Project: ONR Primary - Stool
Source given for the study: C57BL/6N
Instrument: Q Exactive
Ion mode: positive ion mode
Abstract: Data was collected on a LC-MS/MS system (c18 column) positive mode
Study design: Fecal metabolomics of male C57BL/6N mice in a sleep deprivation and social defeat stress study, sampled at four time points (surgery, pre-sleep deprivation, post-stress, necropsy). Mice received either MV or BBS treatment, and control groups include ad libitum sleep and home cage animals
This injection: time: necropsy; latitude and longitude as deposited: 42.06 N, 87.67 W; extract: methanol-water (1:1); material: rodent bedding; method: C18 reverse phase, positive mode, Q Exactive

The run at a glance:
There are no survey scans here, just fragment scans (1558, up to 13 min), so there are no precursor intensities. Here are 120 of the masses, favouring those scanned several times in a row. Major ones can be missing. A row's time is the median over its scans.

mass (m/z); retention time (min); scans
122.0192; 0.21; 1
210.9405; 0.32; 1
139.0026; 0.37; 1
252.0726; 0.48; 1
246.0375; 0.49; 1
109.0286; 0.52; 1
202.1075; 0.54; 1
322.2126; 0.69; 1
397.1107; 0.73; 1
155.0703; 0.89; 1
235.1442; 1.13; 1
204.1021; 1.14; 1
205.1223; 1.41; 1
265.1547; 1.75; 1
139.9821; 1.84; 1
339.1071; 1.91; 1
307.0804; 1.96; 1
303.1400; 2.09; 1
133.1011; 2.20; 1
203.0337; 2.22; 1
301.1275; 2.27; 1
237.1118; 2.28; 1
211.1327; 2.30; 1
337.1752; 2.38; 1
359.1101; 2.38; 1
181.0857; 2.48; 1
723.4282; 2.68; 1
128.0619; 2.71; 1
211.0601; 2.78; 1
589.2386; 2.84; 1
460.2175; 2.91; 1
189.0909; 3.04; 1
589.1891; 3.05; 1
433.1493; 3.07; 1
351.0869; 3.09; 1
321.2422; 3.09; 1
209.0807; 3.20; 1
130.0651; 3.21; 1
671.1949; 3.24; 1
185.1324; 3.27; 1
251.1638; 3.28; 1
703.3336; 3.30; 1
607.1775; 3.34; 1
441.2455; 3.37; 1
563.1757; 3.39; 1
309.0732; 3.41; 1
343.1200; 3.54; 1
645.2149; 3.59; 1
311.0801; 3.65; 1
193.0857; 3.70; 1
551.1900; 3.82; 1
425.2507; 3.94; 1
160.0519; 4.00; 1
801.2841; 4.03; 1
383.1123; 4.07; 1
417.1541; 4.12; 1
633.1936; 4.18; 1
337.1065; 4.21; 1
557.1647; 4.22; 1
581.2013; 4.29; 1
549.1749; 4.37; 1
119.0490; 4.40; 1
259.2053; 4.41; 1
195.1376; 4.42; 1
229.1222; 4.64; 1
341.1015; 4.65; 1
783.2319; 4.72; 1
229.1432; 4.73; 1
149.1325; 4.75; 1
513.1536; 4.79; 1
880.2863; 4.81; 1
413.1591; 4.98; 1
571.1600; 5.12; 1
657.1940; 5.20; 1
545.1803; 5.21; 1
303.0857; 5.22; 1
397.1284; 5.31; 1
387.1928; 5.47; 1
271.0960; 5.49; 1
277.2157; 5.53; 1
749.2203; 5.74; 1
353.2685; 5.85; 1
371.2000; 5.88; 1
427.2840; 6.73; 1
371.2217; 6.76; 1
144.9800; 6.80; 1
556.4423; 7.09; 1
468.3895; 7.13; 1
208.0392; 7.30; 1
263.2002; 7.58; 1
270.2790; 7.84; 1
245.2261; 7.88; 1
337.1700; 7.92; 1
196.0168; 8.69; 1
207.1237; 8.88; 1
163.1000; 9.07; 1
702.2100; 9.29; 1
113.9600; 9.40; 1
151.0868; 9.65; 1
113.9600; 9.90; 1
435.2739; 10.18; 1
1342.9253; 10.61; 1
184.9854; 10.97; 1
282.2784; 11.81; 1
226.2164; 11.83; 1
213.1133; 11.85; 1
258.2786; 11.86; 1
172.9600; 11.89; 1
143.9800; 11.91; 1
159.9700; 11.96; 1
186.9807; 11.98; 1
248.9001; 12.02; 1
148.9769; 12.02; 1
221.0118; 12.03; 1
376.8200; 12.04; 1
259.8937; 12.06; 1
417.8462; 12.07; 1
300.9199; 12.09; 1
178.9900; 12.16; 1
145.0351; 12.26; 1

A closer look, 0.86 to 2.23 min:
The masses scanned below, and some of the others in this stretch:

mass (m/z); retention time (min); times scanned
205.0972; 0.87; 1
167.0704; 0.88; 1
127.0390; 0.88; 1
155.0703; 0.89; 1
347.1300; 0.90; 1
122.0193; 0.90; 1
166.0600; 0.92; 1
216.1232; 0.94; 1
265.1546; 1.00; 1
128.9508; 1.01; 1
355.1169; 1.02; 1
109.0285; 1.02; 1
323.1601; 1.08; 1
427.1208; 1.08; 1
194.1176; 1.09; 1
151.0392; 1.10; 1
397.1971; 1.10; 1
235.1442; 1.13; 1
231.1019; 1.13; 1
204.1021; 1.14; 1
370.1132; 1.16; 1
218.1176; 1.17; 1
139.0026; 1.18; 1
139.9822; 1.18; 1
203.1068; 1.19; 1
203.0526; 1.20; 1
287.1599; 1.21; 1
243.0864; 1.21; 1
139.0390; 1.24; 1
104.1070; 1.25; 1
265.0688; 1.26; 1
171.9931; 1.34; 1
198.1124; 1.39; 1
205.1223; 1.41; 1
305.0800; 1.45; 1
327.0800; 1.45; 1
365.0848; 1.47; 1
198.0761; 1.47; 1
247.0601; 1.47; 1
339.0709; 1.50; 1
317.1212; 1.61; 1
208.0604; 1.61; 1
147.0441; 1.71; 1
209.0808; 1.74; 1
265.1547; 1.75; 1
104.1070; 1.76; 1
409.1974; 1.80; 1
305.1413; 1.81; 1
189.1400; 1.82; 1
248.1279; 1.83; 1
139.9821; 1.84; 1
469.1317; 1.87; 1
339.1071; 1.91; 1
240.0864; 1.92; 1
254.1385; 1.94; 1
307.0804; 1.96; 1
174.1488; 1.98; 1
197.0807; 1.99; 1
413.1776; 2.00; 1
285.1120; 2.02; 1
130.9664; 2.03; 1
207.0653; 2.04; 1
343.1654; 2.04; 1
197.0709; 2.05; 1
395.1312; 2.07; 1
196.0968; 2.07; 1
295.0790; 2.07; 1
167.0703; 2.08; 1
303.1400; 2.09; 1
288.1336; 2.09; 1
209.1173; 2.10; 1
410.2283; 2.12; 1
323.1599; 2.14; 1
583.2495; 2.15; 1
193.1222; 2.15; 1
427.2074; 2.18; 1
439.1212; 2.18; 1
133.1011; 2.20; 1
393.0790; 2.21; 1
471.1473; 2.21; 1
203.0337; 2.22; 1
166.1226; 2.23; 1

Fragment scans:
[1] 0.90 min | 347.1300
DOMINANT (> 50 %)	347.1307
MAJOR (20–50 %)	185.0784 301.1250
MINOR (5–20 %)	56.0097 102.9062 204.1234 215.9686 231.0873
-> C13H24NaO9+; most likely C13H24O9 as [M+Na]+. No structure assigned. A better scan would help confirm this.
Fragment ions:
  m/z 347.1307 precursor
  m/z 301.1250 C12H22NaO7+ (loss of CH2O2)
  m/z 185.0784 C7H14NaO4+

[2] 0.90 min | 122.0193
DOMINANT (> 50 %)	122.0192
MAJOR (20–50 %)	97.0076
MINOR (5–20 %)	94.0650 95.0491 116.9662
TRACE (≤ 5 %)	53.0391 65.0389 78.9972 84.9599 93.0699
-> Unassigned.

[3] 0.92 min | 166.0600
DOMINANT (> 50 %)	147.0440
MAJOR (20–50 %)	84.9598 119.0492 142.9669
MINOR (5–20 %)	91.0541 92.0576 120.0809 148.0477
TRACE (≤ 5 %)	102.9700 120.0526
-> No confident match or formula.

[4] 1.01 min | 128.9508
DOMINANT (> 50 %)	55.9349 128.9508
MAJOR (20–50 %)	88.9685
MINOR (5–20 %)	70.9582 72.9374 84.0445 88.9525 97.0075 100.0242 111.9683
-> Reads as inorganic or metal-containing ion.

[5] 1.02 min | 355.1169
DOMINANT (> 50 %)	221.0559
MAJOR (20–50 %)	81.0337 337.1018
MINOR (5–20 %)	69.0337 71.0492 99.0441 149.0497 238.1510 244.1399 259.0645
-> Fragments with one fitting formula: 99.0441 C5H7O2+, 81.0337 C5H5O+, 71.0492 C4H7O+, 69.0337 C4H5O+.

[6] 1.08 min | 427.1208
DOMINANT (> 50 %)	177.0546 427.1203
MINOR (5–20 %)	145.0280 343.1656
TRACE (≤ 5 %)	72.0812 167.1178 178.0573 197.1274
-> C17H24NaO11+; most likely C17H24O11 as [M+Na]+. No structure assigned. A better scan would help confirm this.
Fragment ions:
  m/z 427.1203 precursor
  m/z 177.0546 C10H9O3+
  m/z 145.0280 C9H5O2+

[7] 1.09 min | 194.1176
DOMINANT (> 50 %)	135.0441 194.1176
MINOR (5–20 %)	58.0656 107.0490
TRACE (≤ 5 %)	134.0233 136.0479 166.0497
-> [M]+ of C11H16NO2; a weak lead is (4-carboxyphenyl)methyl-trimethylazanium, C[N+](C)(C)Cc1ccc(C(=O)O)cc1 or something close to it.
Chance of each structure for C11H16NO2 [M]+:
  (4-carboxyphenyl)methyl-trimethylazanium, C[N+](C)(C)Cc1ccc(C(=O)O)cc1, p=49%
  (3-carboxyphenyl)methyl-trimethylazanium, C[N+](C)(C)Cc1cccc(C(=O)O)c1, p=6%
  not listed, p=45%
Fragment ions:
  m/z 194.1176 precursor
  m/z 135.0441 C8H7O2+ (loss of C3H9N)
  m/z 107.0490 C7H7O+ (loss of C4H9NO)
  m/z 58.0656 C3H8N+

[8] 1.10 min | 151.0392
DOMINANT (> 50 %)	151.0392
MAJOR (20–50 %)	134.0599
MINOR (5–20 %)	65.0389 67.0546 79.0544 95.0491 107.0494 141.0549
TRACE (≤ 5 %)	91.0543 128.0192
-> Composition C8H7O3+; not identified further.
Chance of each structure for C8H6O3 [M+H]+:
  4-Carboxybenzaldehyde, O=Cc1ccc(C(=O)O)cc1, p=8%
  Cc1ccc2ooc2c1C=O, p=3%
  not listed, p=89%
Fragment ions:
  m/z 151.0392 precursor
  m/z 107.0494 C7H7O+ (loss of CO2)
  m/z 95.0491 C6H7O+ (loss of C2O2)
  m/z 79.0544 C6H7+ (loss of C2O3)
  m/z 67.0546 C5H7+ (loss of C3O3)
  m/z 65.0389 C5H5+ (loss of C3H2O3)

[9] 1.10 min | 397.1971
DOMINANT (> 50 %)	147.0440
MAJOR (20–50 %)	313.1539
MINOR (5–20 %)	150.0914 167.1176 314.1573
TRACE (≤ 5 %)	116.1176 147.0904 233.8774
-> C19H29N2O7+; most likely C19H28N2O7 as [M+H]+. No structure assigned.
Chance of each structure for C19H28N2O7 [M+H]+:
  O=C(C=Cc1ccc(O)cc1)NCCCCNCC(=O)C(O)C(O)C(O)CO (in silico), p=22%
  not listed, p=78%
Fragment ions:
  m/z 313.1539 C18H21N2O3+
  m/z 167.1176 C9H15N2O+
  m/z 150.0914 C9H12NO+
  m/z 147.0440 C9H7O2+

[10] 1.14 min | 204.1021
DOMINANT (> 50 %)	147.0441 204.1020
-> Best ion formula, uncertain: C12H14NO2+.
Fragment ions:
  m/z 204.1020 precursor
  m/z 147.0441 C9H7O2+ (loss of C3H7N)

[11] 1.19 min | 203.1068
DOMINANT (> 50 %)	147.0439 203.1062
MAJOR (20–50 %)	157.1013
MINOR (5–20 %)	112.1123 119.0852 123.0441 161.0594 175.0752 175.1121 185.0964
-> Composition C13H15O2+; not identified further.
Fragment ions:
  m/z 203.1062 precursor
  m/z 185.0964 C13H13O+ (loss of H2O)
  m/z 175.1121 C12H15O+ (loss of CO)
  m/z 175.0752 C11H11O2+ (loss of C2H4)
  m/z 161.0594 C10H9O2+ (loss of C3H6)
  m/z 157.1013 C12H13+ (loss of CH2O2)
  m/z 147.0439 C9H7O2+ (loss of C4H8)
  m/z 123.0441 C7H7O2+ (loss of C6H8)
  m/z 119.0852 C9H11+ (loss of C4H4O2)

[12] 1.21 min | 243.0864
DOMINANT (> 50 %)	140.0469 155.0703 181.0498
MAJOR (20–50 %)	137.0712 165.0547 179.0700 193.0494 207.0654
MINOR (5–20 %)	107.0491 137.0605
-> C11H15O6+; most likely C11H14O6 as [M+H]+. No structure assigned.
Chance of each structure for C11H14O6 [M+H]+:
  2,3-dihydroxy-1-(4-hydroxy-3,5-dimethoxyphenyl)propan-1-one, COc1cc(C(=O)C(O)CO)cc(OC)c1O, p=48%
  methyl 2-hydroxy-2-(4-hydroxy-3,5-dimethoxyphenyl)acetate, COC(=O)C(O)c1cc(OC)c(O)c(OC)c1, p=4%
  not listed, p=48%
Fragment ions:
  m/z 207.0654 C11H11O4+ (loss of 2 H2O)
  m/z 193.0494 C10H9O4+
  m/z 181.0498 C9H9O4+ (loss of C2H6O2)
  m/z 179.0700 C10H11O3+ (loss of CH2O2 + H2O)
  m/z 165.0547 C9H9O3+ (loss of C2H6O3)
  m/z 155.0703 C8H11O3+ (loss of C3H4O3)
  m/z 140.0469 C7H8O3+•
  m/z 137.0605 C8H9O2+
  m/z 107.0491 C7H7O+

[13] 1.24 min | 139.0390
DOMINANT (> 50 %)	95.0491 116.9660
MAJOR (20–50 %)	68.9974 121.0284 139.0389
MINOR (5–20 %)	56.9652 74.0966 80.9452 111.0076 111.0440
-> C7H7O3+; most likely C7H6O3 as [M+H]+. No structure assigned.
Chance of each structure for C7H6O3 [M+H]+:
  4-Hydroxybenzoic acid, O=C(O)c1ccc(O)cc1, p=27%
  3-oxocyclohexa-1,4-diene-1-carboxylic acid, O=C1C=CCC(C(=O)O)=C1, p=20%
  not listed, p=53%
Fragment ions:
  m/z 139.0389 precursor
  m/z 121.0284 C7H5O2+ (loss of H2O)
  m/z 111.0440 C6H7O2+ (loss of CO)
  m/z 111.0076 C5H3O3+ (loss of C2H4)
  m/z 95.0491 C6H7O+ (loss of CO2)
  m/z 68.9974 C3HO2+ (loss of C4H6O)

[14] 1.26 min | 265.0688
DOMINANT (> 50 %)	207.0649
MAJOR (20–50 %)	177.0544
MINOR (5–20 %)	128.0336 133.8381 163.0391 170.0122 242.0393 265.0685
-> Comes out with scan 12, and the two masses fit one molecule, C11H14O6, as [M+H]+ there and [M+Na]+ here. So this ion is probably C11H14NaO6+.
Fragment ions:
  m/z 265.0685 precursor
  m/z 207.0649 C11H11O4+
  m/z 177.0544 C10H9O3+
  m/z 163.0391 C9H7O3+

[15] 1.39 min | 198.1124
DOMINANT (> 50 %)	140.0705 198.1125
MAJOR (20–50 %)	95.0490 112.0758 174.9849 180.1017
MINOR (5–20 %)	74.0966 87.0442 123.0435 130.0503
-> Composition C10H16NO3+; not identified further.
Fragment ions:
  m/z 198.1125 precursor
  m/z 180.1017 C10H14NO2+ (loss of H2O)
  m/z 140.0705 C7H10NO2+ (loss of C3H6O)
  m/z 130.0503 C5H8NO3+ (loss of C5H8)
  m/z 123.0435 C7H7O2+ (loss of C3H9NO)
  m/z 112.0758 C6H10NO+ (loss of C4H6O2)
  m/z 95.0490 C6H7O+
  m/z 87.0442 C4H7O2+
  m/z 74.0966 C4H12N+

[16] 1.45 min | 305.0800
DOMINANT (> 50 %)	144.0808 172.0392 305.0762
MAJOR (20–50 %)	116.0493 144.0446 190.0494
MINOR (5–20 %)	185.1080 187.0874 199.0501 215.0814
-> Ranked ion formulas (unconfirmed): C11H17N2O6S+ 0.80. Top candidate: [M+H]+ of C11H16N2O6S. If C11H17N2O6S+: fragments: 199.0501 C11H7N2O2+, 190.0494 C10H8NO3+, 172.0392 C10H6NO2+, 144.0808 C10H10N+, 144.0446 C9H6NO+, 116.0493 C8H6N+.

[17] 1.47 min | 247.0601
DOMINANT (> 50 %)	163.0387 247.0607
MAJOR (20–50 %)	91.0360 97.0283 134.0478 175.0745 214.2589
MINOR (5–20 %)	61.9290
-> Best ion formula, uncertain: C13H11O5+.
Chance of each structure for C13H10O5 [M+H]+:
  methyl (E)-3-(2-oxochromen-7-yl)oxyprop-2-enoate, COC(=O)C=COc1ccc2ccc(=O)oc2c1, p=4%
  hispidin, O=c1cc(O)cc(C=Cc2ccc(O)c(O)c2)o1, p=4%
  methyl 6-acetyl-2-oxochromene-4-carboxylate, COC(=O)c1cc(=O)oc2ccc(C(C)=O)cc12, p=3%
  not listed, p=89%
Fragment ions:
  m/z 247.0607 precursor
  m/z 175.0745 C11H11O2+ (loss of C2O3)
  m/z 163.0387 C9H7O3+ (loss of C4H4O2)
  m/z 97.0283 C5H5O2+

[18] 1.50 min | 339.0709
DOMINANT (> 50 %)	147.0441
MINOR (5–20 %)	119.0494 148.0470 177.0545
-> C15H15O9+; most likely C15H14O9 as [M+H]+. No structure assigned.
Chance of each structure:
  2-O-acetyl-trans-coutaric acid, CC(=O)OC(C(=O)O)C(OC(=O)C=Cc1ccc(O)cc1)C(=O)O as [M+H]+, p=8%
  Coumaroyl + C6H9O8, O=C(C=Cc1ccc(O)cc1)OC(C(=O)O)C(O)C(O)C(O)C(=O)O as [M+H-H2O]+, p=4%
  not listed, p=88%
Fragment ions:
  m/z 177.0545 C10H9O3+
  m/z 147.0441 C9H7O2+
  m/z 119.0494 C8H7O+

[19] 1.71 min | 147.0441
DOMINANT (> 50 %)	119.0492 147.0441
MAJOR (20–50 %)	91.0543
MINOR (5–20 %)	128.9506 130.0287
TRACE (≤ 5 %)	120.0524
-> Composition C9H7O2+; not identified further.
Fragment ions:
  m/z 147.0441 precursor
  m/z 119.0492 C8H7O+ (loss of CO)
  m/z 91.0543 C7H7+ (loss of C2O2)

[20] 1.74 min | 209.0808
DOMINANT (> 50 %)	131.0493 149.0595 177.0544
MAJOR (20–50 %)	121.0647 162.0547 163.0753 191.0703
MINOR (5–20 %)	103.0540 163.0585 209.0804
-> Composition C11H13O4+; not identified further.
Fragment ions:
  m/z 209.0804 precursor
  m/z 191.0703 C11H11O3+ (loss of H2O)
  m/z 177.0544 C10H9O3+ (loss of CH4O)
  m/z 163.0753 C10H11O2+ (loss of CH2O2)
  m/z 149.0595 C9H9O2+ (loss of C2H4O2)
  m/z 131.0493 C9H7O+ (loss of C2H6O3)
  m/z 121.0647 C8H9O+ (loss of C3H4O3)
  m/z 103.0540 C8H7+

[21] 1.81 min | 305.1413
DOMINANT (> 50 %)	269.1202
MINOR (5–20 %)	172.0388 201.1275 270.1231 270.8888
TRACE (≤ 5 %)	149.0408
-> Ranked ion formulas (unconfirmed): C14H25O5S+ 0.09. Losses from the precursor: 2 H2O to 269.1202.

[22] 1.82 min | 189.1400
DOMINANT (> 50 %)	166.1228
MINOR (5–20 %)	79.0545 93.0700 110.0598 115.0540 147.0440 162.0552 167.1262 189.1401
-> Fragments with one fitting formula: 115.0540 C9H7+, 93.0700 C7H9+, 79.0545 C6H7+.

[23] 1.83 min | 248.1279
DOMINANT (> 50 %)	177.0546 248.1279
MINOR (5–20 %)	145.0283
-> Composition C14H18NO3+; not identified further.
Fragment ions:
  m/z 248.1279 precursor
  m/z 177.0546 C10H9O3+ (loss of C4H9N)
  m/z 145.0283 C9H5O2+

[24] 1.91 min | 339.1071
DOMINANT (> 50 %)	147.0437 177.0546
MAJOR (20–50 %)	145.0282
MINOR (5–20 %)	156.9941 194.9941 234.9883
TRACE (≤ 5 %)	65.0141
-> Composition C16H19O8+; not identified further.
Fragment ions:
  m/z 177.0546 C10H9O3+
  m/z 147.0437 C9H7O2+
  m/z 145.0282 C9H5O2+

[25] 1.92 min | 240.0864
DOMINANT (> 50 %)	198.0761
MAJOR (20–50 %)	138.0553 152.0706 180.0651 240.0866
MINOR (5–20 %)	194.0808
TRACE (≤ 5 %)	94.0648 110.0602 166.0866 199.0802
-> C11H14NO5+; most likely C11H13NO5 as [M+H]+. No structure assigned.
Fragment ions:
  m/z 240.0866 precursor
  m/z 198.0761 C9H12NO4+ (loss of C2H2O)
  m/z 194.0808 C10H12NO3+ (loss of CH2O2)
  m/z 180.0651 C9H10NO3+ (loss of C2H4O2)
  m/z 166.0866 C9H12NO2+ (loss of C2H2O3)
  m/z 152.0706 C8H10NO2+ (loss of C3H4O3)
  m/z 138.0553 C7H8NO2+
  m/z 110.0602 C6H8NO+
  m/z 94.0648 C6H8N+

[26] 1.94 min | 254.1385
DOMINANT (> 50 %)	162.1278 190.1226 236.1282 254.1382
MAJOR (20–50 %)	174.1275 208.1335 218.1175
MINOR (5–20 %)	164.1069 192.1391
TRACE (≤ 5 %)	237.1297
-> C13H20NO4+; most likely C13H19NO4 as [M+H]+. No structure assigned.
Fragment ions:
  m/z 254.1382 precursor
  m/z 236.1282 C13H18NO3+ (loss of H2O)
  m/z 218.1175 C13H16NO2+ (loss of 2 H2O)
  m/z 208.1335 C12H18NO2+ (loss of CH2O2)
  m/z 192.1391 C12H18NO+ (loss of CH2O3)
  m/z 190.1226 C12H16NO+ (loss of CH2O2 + H2O)
  m/z 174.1275 C12H16N+ (loss of CH4O4)
  m/z 164.1069 C10H14NO+ (loss of C3H6O3)
  m/z 162.1278 C11H16N+ (loss of C2H4O4)

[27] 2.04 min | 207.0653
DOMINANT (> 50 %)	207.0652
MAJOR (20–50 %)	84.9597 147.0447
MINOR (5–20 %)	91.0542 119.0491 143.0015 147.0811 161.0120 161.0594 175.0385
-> Composition C11H11O4+; not identified further.
Fragment ions:
  m/z 207.0652 precursor
  m/z 175.0385 C10H7O3+ (loss of CH4O)
  m/z 161.0594 C10H9O2+ (loss of CH2O2)
  m/z 147.0447 C9H7O2+ (loss of C2H4O2)
  m/z 119.0491 C8H7O+ (loss of C3H4O3)
  m/z 91.0542 C7H7+

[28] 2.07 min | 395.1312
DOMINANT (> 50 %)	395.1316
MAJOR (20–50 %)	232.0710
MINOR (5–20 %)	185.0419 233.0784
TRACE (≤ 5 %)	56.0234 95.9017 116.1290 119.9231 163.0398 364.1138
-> Syringin, COc1cc(C=CCO)cc(OC)c1OC1OC(CO)C(O)C(O)C1O or a close isomer (C17H24O9, [M+Na]+).
Fragment ions:
  m/z 395.1316 precursor
  m/z 233.0784 C11H14NaO4+
  m/z 232.0710 C11H13NaO4+•
  m/z 185.0419 C6H10NaO5+
  m/z 163.0398 C9H7O3+

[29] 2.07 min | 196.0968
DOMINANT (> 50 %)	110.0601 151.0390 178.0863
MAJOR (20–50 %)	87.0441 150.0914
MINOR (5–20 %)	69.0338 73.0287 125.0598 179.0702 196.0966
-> Composition C10H14NO3+; not identified further.
Fragment ions:
  m/z 196.0966 precursor
  m/z 179.0702 C10H11O3+ (loss of NH3)
  m/z 178.0863 C10H12NO2+ (loss of H2O)
  m/z 151.0390 C8H7O3+ (loss of C2H7N)
  m/z 150.0914 C9H12NO+ (loss of CH2O2)
  m/z 125.0598 C7H9O2+ (loss of C3H5NO)
  m/z 110.0601 C6H8NO+ (loss of C4H6O2)
  m/z 87.0441 C4H7O2+
  m/z 73.0287 C3H5O2+
  m/z 69.0338 C4H5O+

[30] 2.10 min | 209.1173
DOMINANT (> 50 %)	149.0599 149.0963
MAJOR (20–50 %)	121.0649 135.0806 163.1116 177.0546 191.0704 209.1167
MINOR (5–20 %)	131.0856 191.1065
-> Composition C12H17O3+; not identified further.
Chance of each structure:
  8-hydroxyjasmonic acid, CCC=CC(O)C1C(=O)CCC1CC(=O)O as [M+H-H2O]+, p=6%
  4'-hydroxyjasmonic acid, CC(O)C=CCC1C(=O)CCC1CC(=O)O as [M+H-H2O]+, p=4%
  O=C1CC2CCC(=O)C2CC=CCCO1 as [M+H]+, p=3%
  not listed, p=87%
Fragment ions:
  m/z 209.1167 precursor
  m/z 191.1065 C12H15O2+ (loss of H2O)
  m/z 163.1116 C11H15O+ (loss of CH2O2)
  m/z 149.0963 C10H13O+ (loss of C2H4O2)
  m/z 149.0599 C9H9O2+ (loss of C3H8O)
  m/z 135.0806 C9H11O+ (loss of C3H6O2)
  m/z 131.0856 C10H11+ (loss of C2H6O3)
  m/z 121.0649 C8H9O+ (loss of C4H8O2)

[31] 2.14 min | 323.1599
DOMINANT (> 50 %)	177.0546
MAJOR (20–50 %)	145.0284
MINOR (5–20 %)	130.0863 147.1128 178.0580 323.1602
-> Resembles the [M+H]+ spectrum of Feruloylputrescine (COc1cc(C=CC(=O)NCCCCN)ccc1O, m/z 265.1547); the precursor differs by +C2H2O2. 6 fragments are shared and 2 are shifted. Likely C16H22N2O5, observed as [M+H]+. The link is tentative.
Fragment ions:
  m/z 323.1602 precursor
  m/z 177.0546 C10H9O3+
  m/z 147.1128 C6H15N2O2+
  m/z 145.0284 C9H5O2+
  m/z 130.0863 C6H12NO2+

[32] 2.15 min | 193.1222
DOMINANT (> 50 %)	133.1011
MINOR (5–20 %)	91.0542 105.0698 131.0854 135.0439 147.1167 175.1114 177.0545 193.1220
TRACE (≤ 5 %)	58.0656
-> Composition C12H17O2+; not identified further.
Chance of each structure for C12H16O2 [M+H]+:
  CC(=O)OC1CC2CC1C1CC=CC21, p=22%
  C=C(C)C1C=CC2(C)OC(=O)CC2C1, p=6%
  not listed, p=72%
Fragment ions:
  m/z 193.1220 precursor
  m/z 175.1114 C12H15O+ (loss of H2O)
  m/z 147.1167 C11H15+ (loss of CH2O2)
  m/z 135.0439 C8H7O2+ (loss of C4H10)
  m/z 133.1011 C10H13+ (loss of C2H4O2)
  m/z 131.0854 C10H11+ (loss of C2H6O2)
  m/z 105.0698 C8H9+ (loss of C4H8O2)
  m/z 91.0542 C7H7+

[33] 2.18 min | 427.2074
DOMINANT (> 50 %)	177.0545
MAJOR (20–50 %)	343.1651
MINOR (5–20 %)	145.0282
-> C20H31N2O8+; most likely C20H30N2O8 as [M+H]+. No structure assigned. Class: Cinnamic acids and derivatives.
Chance of each structure for C20H30N2O8 [M+H]+:
  COc1cc(C=CC(=O)NCCCCNCC(=O)C(O)C(O)C(O)CO)ccc1O (in silico), p=22%
  not listed, p=78%
Fragment ions:
  m/z 343.1651 C19H23N2O4+
  m/z 177.0545 C10H9O3+
  m/z 145.0282 C9H5O2+

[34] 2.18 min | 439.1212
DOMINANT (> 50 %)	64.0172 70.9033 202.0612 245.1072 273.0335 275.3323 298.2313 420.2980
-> Best ion formula, uncertain: C18H24NaO11+. This ion alone may not settle the call.

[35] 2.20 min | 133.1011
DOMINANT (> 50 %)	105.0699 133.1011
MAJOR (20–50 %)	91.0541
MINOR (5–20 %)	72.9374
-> Composition C10H13+; not identified further.
Fragment ions:
  m/z 133.1011 precursor
  m/z 105.0699 C8H9+ (loss of C2H4)
  m/z 91.0541 C7H7+ (loss of C3H6)

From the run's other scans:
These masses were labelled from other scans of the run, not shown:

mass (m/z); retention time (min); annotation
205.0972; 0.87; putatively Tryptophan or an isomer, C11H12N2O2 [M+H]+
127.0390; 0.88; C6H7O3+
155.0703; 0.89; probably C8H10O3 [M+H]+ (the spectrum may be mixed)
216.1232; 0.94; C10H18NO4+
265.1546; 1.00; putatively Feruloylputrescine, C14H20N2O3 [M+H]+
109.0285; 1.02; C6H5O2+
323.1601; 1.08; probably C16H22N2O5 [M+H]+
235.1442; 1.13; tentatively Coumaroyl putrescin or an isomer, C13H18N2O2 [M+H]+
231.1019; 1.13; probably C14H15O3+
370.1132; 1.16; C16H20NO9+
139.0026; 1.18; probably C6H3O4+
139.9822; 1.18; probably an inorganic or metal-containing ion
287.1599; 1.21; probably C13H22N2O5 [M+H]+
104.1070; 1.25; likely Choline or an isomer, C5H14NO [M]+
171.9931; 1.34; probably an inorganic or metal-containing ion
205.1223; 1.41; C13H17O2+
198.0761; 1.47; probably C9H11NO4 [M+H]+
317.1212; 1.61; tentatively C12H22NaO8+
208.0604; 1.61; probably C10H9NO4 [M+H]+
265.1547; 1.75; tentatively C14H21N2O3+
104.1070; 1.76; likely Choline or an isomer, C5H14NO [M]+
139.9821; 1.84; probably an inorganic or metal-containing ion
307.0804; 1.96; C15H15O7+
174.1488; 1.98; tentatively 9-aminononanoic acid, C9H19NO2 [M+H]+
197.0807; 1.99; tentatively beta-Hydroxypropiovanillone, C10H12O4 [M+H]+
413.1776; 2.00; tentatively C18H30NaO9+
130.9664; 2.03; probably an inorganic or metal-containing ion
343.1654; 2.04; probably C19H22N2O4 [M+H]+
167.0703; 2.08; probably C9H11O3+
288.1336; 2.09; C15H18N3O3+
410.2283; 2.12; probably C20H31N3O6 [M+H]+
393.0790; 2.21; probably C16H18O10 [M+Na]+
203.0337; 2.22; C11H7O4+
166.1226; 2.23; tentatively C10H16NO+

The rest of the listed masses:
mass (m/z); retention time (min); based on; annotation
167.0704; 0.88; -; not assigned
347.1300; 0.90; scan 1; probably C13H24O9 [M+Na]+
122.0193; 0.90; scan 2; not assigned
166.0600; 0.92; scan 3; not assigned
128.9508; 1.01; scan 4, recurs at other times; probably an inorganic or metal-containing ion (perhaps background, or a peak's tail)
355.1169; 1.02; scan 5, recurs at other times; not assigned (perhaps background, or a peak's tail)
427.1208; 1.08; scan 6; probably C17H24O11 [M+Na]+
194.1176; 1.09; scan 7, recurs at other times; tentatively (4-carboxyphenyl)methyl-trimethylazanium or an isomer, C11H16NO2 [M]+, usually a lab contaminant (perhaps background, or a peak's tail)
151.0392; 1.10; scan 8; C8H7O3+
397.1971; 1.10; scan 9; probably C19H28N2O7 [M+H]+
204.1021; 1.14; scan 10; tentatively C12H14NO2+
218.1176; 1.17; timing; probably [M+H-NH3]+ of the molecule that gives 235.1442 (tentatively Coumaroyl putrescin or an isomer)
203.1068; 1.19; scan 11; C13H15O2+
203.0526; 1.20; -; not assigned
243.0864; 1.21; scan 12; probably C11H14O6 [M+H]+
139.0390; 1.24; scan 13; probably C7H6O3 [M+H]+
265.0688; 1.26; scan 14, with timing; probably [M+Na]+ of the molecule that gives 243.0864 (C11H14O6)
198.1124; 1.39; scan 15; C10H16NO3+
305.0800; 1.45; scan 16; not assigned
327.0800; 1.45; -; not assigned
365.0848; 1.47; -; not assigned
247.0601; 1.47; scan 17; tentatively C13H11O5+
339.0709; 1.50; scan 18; probably C15H14O9 [M+H]+
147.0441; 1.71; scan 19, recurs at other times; C9H7O2+ (perhaps background, or a peak's tail)
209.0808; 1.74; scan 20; C11H13O4+
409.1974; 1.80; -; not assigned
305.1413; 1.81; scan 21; not assigned
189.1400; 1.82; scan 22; not assigned
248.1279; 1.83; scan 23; C14H18NO3+
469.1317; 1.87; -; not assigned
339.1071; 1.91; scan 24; C16H19O8+
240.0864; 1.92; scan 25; probably C11H13NO5 [M+H]+
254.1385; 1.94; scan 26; probably C13H19NO4 [M+H]+
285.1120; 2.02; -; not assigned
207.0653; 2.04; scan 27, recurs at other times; C11H11O4+ (perhaps background, or a peak's tail)
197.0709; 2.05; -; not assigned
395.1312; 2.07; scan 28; Syringin or an isomer, C17H24O9 [M+Na]+
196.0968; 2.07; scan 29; C10H14NO3+
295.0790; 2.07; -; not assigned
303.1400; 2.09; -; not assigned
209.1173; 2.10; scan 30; C12H17O3+
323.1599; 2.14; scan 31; probably C16H22N2O5 [M+H]+
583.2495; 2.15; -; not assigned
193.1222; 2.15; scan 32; C12H17O2+
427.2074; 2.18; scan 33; probably C20H30N2O8 [M+H]+
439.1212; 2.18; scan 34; tentatively C18H24NaO11+
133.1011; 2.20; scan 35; C10H13+
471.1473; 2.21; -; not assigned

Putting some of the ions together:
- At 1.13 min, 2 masses probably come from one molecule, tentatively Coumaroyl putrescin or an isomer (C13H18N2O2): 235.1442 [M+H]+ and 218.1176 [M+H-NH3]+.
- At 1.21 min, 2 masses probably come from one molecule, C11H14O6: 243.0864 [M+H]+ and 265.0688 [M+Na]+.